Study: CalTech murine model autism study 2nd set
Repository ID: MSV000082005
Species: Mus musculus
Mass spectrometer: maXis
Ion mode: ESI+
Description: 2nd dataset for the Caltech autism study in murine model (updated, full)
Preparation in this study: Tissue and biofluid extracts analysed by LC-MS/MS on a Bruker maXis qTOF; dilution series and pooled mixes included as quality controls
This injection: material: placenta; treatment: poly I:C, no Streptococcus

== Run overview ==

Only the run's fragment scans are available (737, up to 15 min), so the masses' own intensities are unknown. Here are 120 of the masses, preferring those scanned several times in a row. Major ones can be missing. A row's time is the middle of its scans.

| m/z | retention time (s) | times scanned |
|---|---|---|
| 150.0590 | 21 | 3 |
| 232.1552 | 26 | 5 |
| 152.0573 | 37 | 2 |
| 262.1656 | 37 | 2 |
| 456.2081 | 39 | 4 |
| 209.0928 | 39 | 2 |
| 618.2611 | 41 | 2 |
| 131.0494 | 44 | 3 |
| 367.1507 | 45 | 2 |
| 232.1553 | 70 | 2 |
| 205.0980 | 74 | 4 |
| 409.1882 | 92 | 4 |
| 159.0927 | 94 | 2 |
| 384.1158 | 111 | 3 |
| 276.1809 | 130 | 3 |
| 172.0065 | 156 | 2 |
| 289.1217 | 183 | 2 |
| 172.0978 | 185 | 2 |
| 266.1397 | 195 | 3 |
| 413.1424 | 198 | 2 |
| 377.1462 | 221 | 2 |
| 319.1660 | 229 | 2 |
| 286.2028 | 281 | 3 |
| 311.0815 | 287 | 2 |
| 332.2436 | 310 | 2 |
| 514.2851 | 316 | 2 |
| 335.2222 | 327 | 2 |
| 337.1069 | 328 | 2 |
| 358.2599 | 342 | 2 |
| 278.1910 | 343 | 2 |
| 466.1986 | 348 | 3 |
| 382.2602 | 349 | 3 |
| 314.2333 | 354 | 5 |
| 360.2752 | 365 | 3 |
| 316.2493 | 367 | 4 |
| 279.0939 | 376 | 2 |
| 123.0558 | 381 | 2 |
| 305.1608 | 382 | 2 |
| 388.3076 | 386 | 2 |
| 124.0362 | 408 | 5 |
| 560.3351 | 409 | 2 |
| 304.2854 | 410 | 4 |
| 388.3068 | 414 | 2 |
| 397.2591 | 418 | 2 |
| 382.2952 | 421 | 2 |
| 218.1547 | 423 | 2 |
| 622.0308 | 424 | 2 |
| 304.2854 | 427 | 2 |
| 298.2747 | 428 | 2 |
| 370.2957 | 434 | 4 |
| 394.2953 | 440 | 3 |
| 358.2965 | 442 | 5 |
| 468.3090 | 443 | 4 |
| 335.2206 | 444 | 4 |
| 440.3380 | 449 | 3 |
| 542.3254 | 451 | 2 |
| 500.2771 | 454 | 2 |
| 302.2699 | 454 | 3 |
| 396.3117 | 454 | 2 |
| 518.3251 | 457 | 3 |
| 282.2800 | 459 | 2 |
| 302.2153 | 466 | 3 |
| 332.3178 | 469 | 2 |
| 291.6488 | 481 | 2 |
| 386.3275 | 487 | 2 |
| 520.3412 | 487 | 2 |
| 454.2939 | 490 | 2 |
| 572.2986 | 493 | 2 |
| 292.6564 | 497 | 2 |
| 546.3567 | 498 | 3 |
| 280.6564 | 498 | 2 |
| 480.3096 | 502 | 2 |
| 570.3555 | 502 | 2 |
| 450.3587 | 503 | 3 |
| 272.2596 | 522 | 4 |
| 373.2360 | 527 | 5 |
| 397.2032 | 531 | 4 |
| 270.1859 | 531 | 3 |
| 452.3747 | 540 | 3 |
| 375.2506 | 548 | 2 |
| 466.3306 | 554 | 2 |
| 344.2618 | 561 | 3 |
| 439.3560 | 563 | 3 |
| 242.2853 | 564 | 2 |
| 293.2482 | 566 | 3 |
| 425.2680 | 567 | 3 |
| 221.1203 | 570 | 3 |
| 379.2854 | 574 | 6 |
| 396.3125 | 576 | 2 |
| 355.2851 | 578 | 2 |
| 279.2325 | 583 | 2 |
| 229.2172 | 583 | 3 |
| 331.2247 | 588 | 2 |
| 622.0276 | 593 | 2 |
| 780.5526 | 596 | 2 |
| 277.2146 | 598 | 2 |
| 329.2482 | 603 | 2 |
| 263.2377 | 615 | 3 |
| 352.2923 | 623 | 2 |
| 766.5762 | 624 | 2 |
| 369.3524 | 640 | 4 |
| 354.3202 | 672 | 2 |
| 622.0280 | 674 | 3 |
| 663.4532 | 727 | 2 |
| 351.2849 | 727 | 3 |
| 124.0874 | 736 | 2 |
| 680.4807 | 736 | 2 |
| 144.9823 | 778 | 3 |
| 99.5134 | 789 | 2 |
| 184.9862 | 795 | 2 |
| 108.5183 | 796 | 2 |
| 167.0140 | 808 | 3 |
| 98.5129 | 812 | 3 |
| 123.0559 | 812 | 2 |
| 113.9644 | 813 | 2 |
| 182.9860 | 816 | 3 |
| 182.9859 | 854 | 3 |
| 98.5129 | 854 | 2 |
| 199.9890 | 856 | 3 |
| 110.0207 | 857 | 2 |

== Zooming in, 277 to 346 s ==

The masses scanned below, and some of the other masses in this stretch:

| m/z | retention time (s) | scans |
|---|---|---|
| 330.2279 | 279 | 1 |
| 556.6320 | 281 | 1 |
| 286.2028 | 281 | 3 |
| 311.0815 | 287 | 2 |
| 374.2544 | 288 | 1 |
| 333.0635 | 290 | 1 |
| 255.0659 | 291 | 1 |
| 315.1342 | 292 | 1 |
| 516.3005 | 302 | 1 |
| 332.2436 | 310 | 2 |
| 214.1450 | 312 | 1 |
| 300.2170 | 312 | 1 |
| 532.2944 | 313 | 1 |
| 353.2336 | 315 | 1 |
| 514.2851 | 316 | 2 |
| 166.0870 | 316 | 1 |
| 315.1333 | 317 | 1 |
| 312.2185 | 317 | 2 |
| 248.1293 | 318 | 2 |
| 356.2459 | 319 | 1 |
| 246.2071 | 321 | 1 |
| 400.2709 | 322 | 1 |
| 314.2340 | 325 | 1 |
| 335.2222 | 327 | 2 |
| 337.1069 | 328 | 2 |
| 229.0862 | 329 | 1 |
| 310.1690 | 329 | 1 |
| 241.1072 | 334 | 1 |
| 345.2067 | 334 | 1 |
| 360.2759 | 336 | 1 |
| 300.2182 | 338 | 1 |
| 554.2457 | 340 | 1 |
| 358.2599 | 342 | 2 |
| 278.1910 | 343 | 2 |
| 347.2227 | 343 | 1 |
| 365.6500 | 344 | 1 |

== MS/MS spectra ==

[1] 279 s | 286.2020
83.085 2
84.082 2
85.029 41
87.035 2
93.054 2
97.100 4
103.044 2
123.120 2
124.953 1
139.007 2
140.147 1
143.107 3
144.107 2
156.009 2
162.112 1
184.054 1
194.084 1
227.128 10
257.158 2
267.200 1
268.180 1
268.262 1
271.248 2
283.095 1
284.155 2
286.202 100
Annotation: Composition C15H28NO4+; not identified further. Class: Fatty Acyls.
Peak formulas, by exact mass:
  286.202 C15H28NO4+ precursor
  143.107 C8H15O2+
  85.029 C4H5O2+
  84.082 C5H10N+

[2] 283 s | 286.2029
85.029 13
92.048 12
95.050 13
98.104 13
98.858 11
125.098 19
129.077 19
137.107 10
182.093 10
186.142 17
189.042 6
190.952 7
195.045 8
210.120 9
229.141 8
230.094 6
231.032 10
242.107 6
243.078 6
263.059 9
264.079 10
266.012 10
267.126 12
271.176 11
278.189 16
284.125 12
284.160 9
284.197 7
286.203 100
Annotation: Composition C15H28NO4+; not identified further. This scan alone may not settle the call.

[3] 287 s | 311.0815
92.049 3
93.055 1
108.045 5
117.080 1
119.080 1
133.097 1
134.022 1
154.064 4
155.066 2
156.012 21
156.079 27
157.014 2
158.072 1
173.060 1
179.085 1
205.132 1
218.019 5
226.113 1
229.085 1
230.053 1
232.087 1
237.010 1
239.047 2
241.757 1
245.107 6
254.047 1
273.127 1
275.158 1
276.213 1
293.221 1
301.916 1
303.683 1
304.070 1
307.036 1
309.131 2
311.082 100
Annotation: [M+H]+ of C12H14N4O4S: Sulfadimethoxine, COc1cc(NS(=O)(=O)c2ccc(N)cc2)nc(OC)n1, or an isomer much like it. Class: Benzene and substituted derivatives.
Peak formulas, by exact mass:
  311.082 C12H15N4O4S+ precursor
  156.012 C6H6NO2S+
  154.064 C8H10O3+•
  108.045 C6H6NO+
  92.049 C6H6N+
Chance of each structure for C12H14N4O4S [M+H]+:
  Sulfadimethoxine, COc1cc(NS(=O)(=O)c2ccc(N)cc2)nc(OC)n1 0.38
  sulphamoprine, COc1cc(OC)nc(NS(=O)(=O)c2ccc(N)cc2)n1 0.09
  Sulfadoxine, COc1ncnc(NS(=O)(=O)c2ccc(N)cc2)c1OC 0.05
  not listed 0.48

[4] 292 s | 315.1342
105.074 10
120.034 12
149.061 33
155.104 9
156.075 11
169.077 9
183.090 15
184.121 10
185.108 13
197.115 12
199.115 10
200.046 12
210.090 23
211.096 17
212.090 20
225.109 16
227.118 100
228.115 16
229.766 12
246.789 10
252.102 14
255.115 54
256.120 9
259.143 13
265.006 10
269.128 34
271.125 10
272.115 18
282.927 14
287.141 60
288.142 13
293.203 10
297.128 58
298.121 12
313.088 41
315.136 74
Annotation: Likely formula C17H18N2O4 ([M+H]+, ion C17H19N2O4+).

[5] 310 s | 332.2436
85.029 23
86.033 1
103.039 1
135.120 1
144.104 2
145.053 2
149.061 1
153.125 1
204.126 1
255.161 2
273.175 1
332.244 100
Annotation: acylcarnitine; CAR 10:0;O; C17H33NO5; [M+H]+.
Peak formulas, by exact mass:
  332.244 C17H34NO5+ precursor
  255.161 C14H23O4+
  149.061 C9H9O2+
  103.039 C4H7O3+
  85.029 C4H5O2+

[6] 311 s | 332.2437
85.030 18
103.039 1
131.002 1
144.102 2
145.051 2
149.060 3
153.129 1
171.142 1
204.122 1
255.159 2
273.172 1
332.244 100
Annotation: Level 3: CAR 10:0;O | C17H33NO5 | [M+H]+. Only the carbons, unsaturation and extra oxygens of the chain are known.
Peak formulas, by exact mass:
  332.244 C17H34NO5+ precursor
  273.172 C14H25O5+ (C3H9N lost)
  255.159 C14H23O4+
  149.060 C9H9O2+
  145.051 C6H9O4+
  144.102 C7H14NO2+
  103.039 C4H7O3+
  85.030 C4H5O2+

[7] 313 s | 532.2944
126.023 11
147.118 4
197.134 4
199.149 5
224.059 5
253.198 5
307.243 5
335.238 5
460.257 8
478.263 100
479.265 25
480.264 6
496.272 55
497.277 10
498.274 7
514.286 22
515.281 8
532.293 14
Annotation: Tentatively CC(CC(O)C(=O)NCCS(=O)(=O)O)C1CCC2C3C(O)CC4CC(O)CCC4(C)C3CC(O)C12C or a related isomer (C26H45NO8S, [M+H]+). Class: Steroids and steroid derivatives.
Peak formulas, by exact mass:
  532.293 C26H46NO8S+ precursor
  514.286 C26H44NO7S+ (H2O lost)
  480.264 C22H42NO8S+ (C4H4 lost)
  478.263 C26H40NO5S+ (3 H2O lost)
  335.238 C24H31O+
  307.243 C23H31+
  224.059 C7H14NO5S+
  199.149 C15H19+
  126.023 C2H8NO3S+
Chance of each structure for C26H45NO8S [M+H]+:
  CC(CC(O)C(=O)NCCS(=O)(=O)O)C1CCC2C3C(O)CC4CC(O)CCC4(C)C3CC(O)C12C 0.20
  CC(CC(O)C(=O)NCCS(=O)(=O)O)C1CC(O)C2C3C(O)CC4CC(O)CCC4(C)C3CCC12C 0.03
  not listed 0.77

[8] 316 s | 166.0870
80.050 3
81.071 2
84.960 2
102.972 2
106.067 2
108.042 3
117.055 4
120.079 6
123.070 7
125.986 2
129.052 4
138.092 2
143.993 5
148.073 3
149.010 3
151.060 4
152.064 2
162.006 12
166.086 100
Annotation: Ion formula probably C9H12NO2+. This scan alone may not settle the call.

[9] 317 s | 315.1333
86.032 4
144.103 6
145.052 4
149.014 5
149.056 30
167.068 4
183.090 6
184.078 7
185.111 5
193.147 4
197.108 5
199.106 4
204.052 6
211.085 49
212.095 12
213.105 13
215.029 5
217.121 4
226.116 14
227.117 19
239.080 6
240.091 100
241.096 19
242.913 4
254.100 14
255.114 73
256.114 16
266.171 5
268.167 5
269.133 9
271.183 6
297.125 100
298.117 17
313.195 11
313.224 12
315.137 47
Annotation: Likely formula C17H18N2O4 ([M+H]+, ion C17H19N2O4+).
Peak formulas, by exact mass:
  315.137 C17H19N2O4+ precursor
  297.125 C17H17N2O3+ (H2O lost)
  255.114 C15H15N2O2+ (C2H4O2 lost)
  240.091 C14H12N2O2+•
  212.095 C13H12N2O+•
  211.085 C10H13NO4+•
  197.108 C13H13N2+
  149.056 C4H9N2O4+
  144.103 C7H14NO2+

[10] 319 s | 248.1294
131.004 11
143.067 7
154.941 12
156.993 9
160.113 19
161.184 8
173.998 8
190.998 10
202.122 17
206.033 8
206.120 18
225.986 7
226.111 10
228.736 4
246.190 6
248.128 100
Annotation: Composition C14H18NO3+; not identified further. This scan alone may not settle the call.

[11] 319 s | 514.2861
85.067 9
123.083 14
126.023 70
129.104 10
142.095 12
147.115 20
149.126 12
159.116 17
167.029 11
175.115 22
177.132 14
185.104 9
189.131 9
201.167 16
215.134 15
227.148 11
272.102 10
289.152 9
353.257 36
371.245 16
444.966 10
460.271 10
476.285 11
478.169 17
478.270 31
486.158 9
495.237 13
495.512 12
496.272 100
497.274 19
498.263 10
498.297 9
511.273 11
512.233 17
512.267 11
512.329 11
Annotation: Elutes with scan 7, and the two masses fit one molecule, C26H45NO8S, as [M+H]+ there and [M+H-H2O]+ here. That would make the ion C26H44NO7S+.

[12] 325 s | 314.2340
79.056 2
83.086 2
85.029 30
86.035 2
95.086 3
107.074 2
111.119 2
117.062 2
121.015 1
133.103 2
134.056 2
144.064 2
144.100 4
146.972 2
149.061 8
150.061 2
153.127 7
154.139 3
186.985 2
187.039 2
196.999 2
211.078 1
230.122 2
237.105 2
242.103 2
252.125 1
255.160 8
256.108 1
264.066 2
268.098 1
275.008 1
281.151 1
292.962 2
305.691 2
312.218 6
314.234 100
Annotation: Ion formula probably C17H32NO4+.
Peak formulas, by exact mass:
  314.234 C17H32NO4+ precursor
  255.160 C14H23O4+ (C3H9N lost)
  153.127 C10H17O+
  149.061 C9H9O2+
  95.086 C7H11+
  85.029 C4H5O2+
  83.086 C6H11+

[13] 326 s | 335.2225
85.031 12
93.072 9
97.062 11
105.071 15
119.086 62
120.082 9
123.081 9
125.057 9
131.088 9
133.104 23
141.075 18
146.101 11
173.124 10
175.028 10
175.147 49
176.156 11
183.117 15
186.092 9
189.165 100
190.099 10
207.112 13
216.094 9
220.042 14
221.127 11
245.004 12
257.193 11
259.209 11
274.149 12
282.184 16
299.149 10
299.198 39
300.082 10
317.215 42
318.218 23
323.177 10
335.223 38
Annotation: Likely formula C20H30O4 ([M+H]+, ion C20H31O4+).

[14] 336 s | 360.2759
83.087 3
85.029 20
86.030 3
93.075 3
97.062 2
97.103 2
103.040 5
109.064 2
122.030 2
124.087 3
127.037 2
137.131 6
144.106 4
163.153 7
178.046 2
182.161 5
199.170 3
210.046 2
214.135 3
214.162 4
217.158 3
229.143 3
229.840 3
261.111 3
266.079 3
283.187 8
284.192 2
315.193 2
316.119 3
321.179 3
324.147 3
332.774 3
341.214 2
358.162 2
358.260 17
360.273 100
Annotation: By mass alone: 124.087 C6H10N3+, 85.029 C4H5O2+.

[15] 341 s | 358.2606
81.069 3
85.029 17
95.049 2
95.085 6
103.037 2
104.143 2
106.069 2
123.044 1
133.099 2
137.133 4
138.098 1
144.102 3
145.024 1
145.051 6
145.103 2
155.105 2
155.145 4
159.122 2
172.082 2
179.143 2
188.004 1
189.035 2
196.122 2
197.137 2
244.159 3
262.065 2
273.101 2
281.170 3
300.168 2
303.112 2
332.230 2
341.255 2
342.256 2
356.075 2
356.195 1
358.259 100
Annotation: acylcarnitine; CAR 12:1;O; C19H35NO5; [M+H]+. Only the carbons, unsaturation and extra oxygens of the chain are known.
Peak formulas, by exact mass:
  358.259 C19H36NO5+ precursor
  179.143 C12H19O+
  155.145 C10H19O+
  145.051 C6H9O4+
  144.102 C7H14NO2+
  137.133 C10H17+
  123.044 C7H7O2+
  95.085 C7H11+
  95.049 C6H7O+
  85.029 C4H5O2+
  81.069 C6H9+

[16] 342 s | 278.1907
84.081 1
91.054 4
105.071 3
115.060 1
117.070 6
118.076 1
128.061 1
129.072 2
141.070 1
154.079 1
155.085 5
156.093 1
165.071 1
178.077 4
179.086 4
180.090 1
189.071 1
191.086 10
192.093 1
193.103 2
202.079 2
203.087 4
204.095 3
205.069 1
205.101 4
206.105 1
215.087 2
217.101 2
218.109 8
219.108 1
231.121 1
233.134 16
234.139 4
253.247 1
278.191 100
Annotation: Composition C20H24N+; not identified further. Class: Dibenzocycloheptenes.
Peak formulas, by exact mass:
  278.191 C20H24N+ precursor
  233.134 C18H17+ (C2H7N lost)
  218.109 C17H14+•
  204.095 C16H12+•
  193.103 C15H13+ (C5H11N lost)
  191.086 C15H11+ (C5H13N lost)
  179.086 C14H11+ (C6H13N lost)
  165.071 C13H9+
  155.085 C12H11+
  141.070 C11H9+
  117.070 C9H9+
  105.071 C8H9+
  91.054 C7H7+
  84.081 C5H10N+

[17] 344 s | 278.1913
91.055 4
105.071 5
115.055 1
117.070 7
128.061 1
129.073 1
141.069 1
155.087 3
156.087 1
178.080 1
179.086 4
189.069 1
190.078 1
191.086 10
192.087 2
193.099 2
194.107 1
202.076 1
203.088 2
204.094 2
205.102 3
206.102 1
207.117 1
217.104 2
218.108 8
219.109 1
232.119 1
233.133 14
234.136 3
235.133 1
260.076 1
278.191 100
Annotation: Composition C20H24N+; not identified further. Class: Dibenzocycloheptenes.
Peak formulas, by exact mass:
  278.191 C20H24N+ precursor
  233.133 C18H17+ (C2H7N lost)
  207.117 C16H15+ (C4H9N lost)
  205.102 C16H13+ (C4H11N lost)
  204.094 C16H12+•
  191.086 C15H11+ (C5H13N lost)
  179.086 C14H11+ (C6H13N lost)
  155.087 C12H11+
  117.070 C9H9+
  115.055 C9H7+
  105.071 C8H9+
  91.055 C7H7+

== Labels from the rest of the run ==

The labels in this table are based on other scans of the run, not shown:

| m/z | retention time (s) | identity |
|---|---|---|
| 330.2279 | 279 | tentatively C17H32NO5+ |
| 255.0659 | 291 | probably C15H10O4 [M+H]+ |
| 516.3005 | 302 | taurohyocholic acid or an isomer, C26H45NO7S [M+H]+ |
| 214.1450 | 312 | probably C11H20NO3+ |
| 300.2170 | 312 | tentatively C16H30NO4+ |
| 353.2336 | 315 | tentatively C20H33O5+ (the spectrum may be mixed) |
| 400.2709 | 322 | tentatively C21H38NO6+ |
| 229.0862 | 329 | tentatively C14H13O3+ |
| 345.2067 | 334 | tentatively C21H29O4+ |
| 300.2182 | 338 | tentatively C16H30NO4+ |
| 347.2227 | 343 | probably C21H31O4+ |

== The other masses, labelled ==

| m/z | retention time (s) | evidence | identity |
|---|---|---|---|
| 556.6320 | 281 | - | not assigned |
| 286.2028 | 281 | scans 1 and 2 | C15H28NO4+ |
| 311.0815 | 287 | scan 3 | Sulfadimethoxine or an isomer, C12H14N4O4S [M+H]+, often an added standard |
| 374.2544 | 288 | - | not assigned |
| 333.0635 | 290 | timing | probably [M+Na]+ of the molecule that gives 311.0815 (Sulfadimethoxine or an isomer), often an added standard |
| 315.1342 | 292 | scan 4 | probably C17H18N2O4 [M+H]+ |
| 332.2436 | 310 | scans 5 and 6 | CAR 10:0;O, C17H33NO5 [M+H]+ |
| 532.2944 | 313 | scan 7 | tentatively CC(CC(O)C(=O)NCCS(=O)(=O)O)C1CCC2C3C(O)CC4CC(O)CCC4(C)C3CC(O)C12C or an isomer, C26H45NO8S [M+H]+ |
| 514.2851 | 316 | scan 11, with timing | probably [M+H-H2O]+ of the molecule that gives 532.2944 (C26H45NO8S) |
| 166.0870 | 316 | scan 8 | tentatively C9H12NO2+ |
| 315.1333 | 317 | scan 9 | probably C17H18N2O4 [M+H]+ |
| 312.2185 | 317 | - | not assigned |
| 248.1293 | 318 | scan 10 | probably C14H18NO3+ |
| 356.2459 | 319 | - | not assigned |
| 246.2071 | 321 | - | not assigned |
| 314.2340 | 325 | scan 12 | tentatively C17H32NO4+ |
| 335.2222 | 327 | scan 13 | probably C20H30O4 [M+H]+ |
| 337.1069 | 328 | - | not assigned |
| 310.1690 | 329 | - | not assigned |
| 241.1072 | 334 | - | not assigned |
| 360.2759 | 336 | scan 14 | not assigned |
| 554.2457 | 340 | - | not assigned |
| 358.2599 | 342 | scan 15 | CAR 12:1;O, C19H35NO5 [M+H]+ |
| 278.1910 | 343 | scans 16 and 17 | C20H24N+ |
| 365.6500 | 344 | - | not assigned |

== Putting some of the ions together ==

- At 287 s, 2 masses probably come from one molecule, Sulfadimethoxine or an isomer (C12H14N4O4S), often an added standard: 311.0815 [M+H]+ and 333.0635 [M+Na]+.
- At 313 s, 2 masses probably come from one molecule, tentatively CC(CC(O)C(=O)NCCS(=O)(=O)O)C1CCC2C3C(O)CC4CC(O)CCC4(C)C3CC(O)C12C or an isomer (C26H45NO8S): 532.2944 [M+H]+ and 514.2851 [M+H-H2O]+.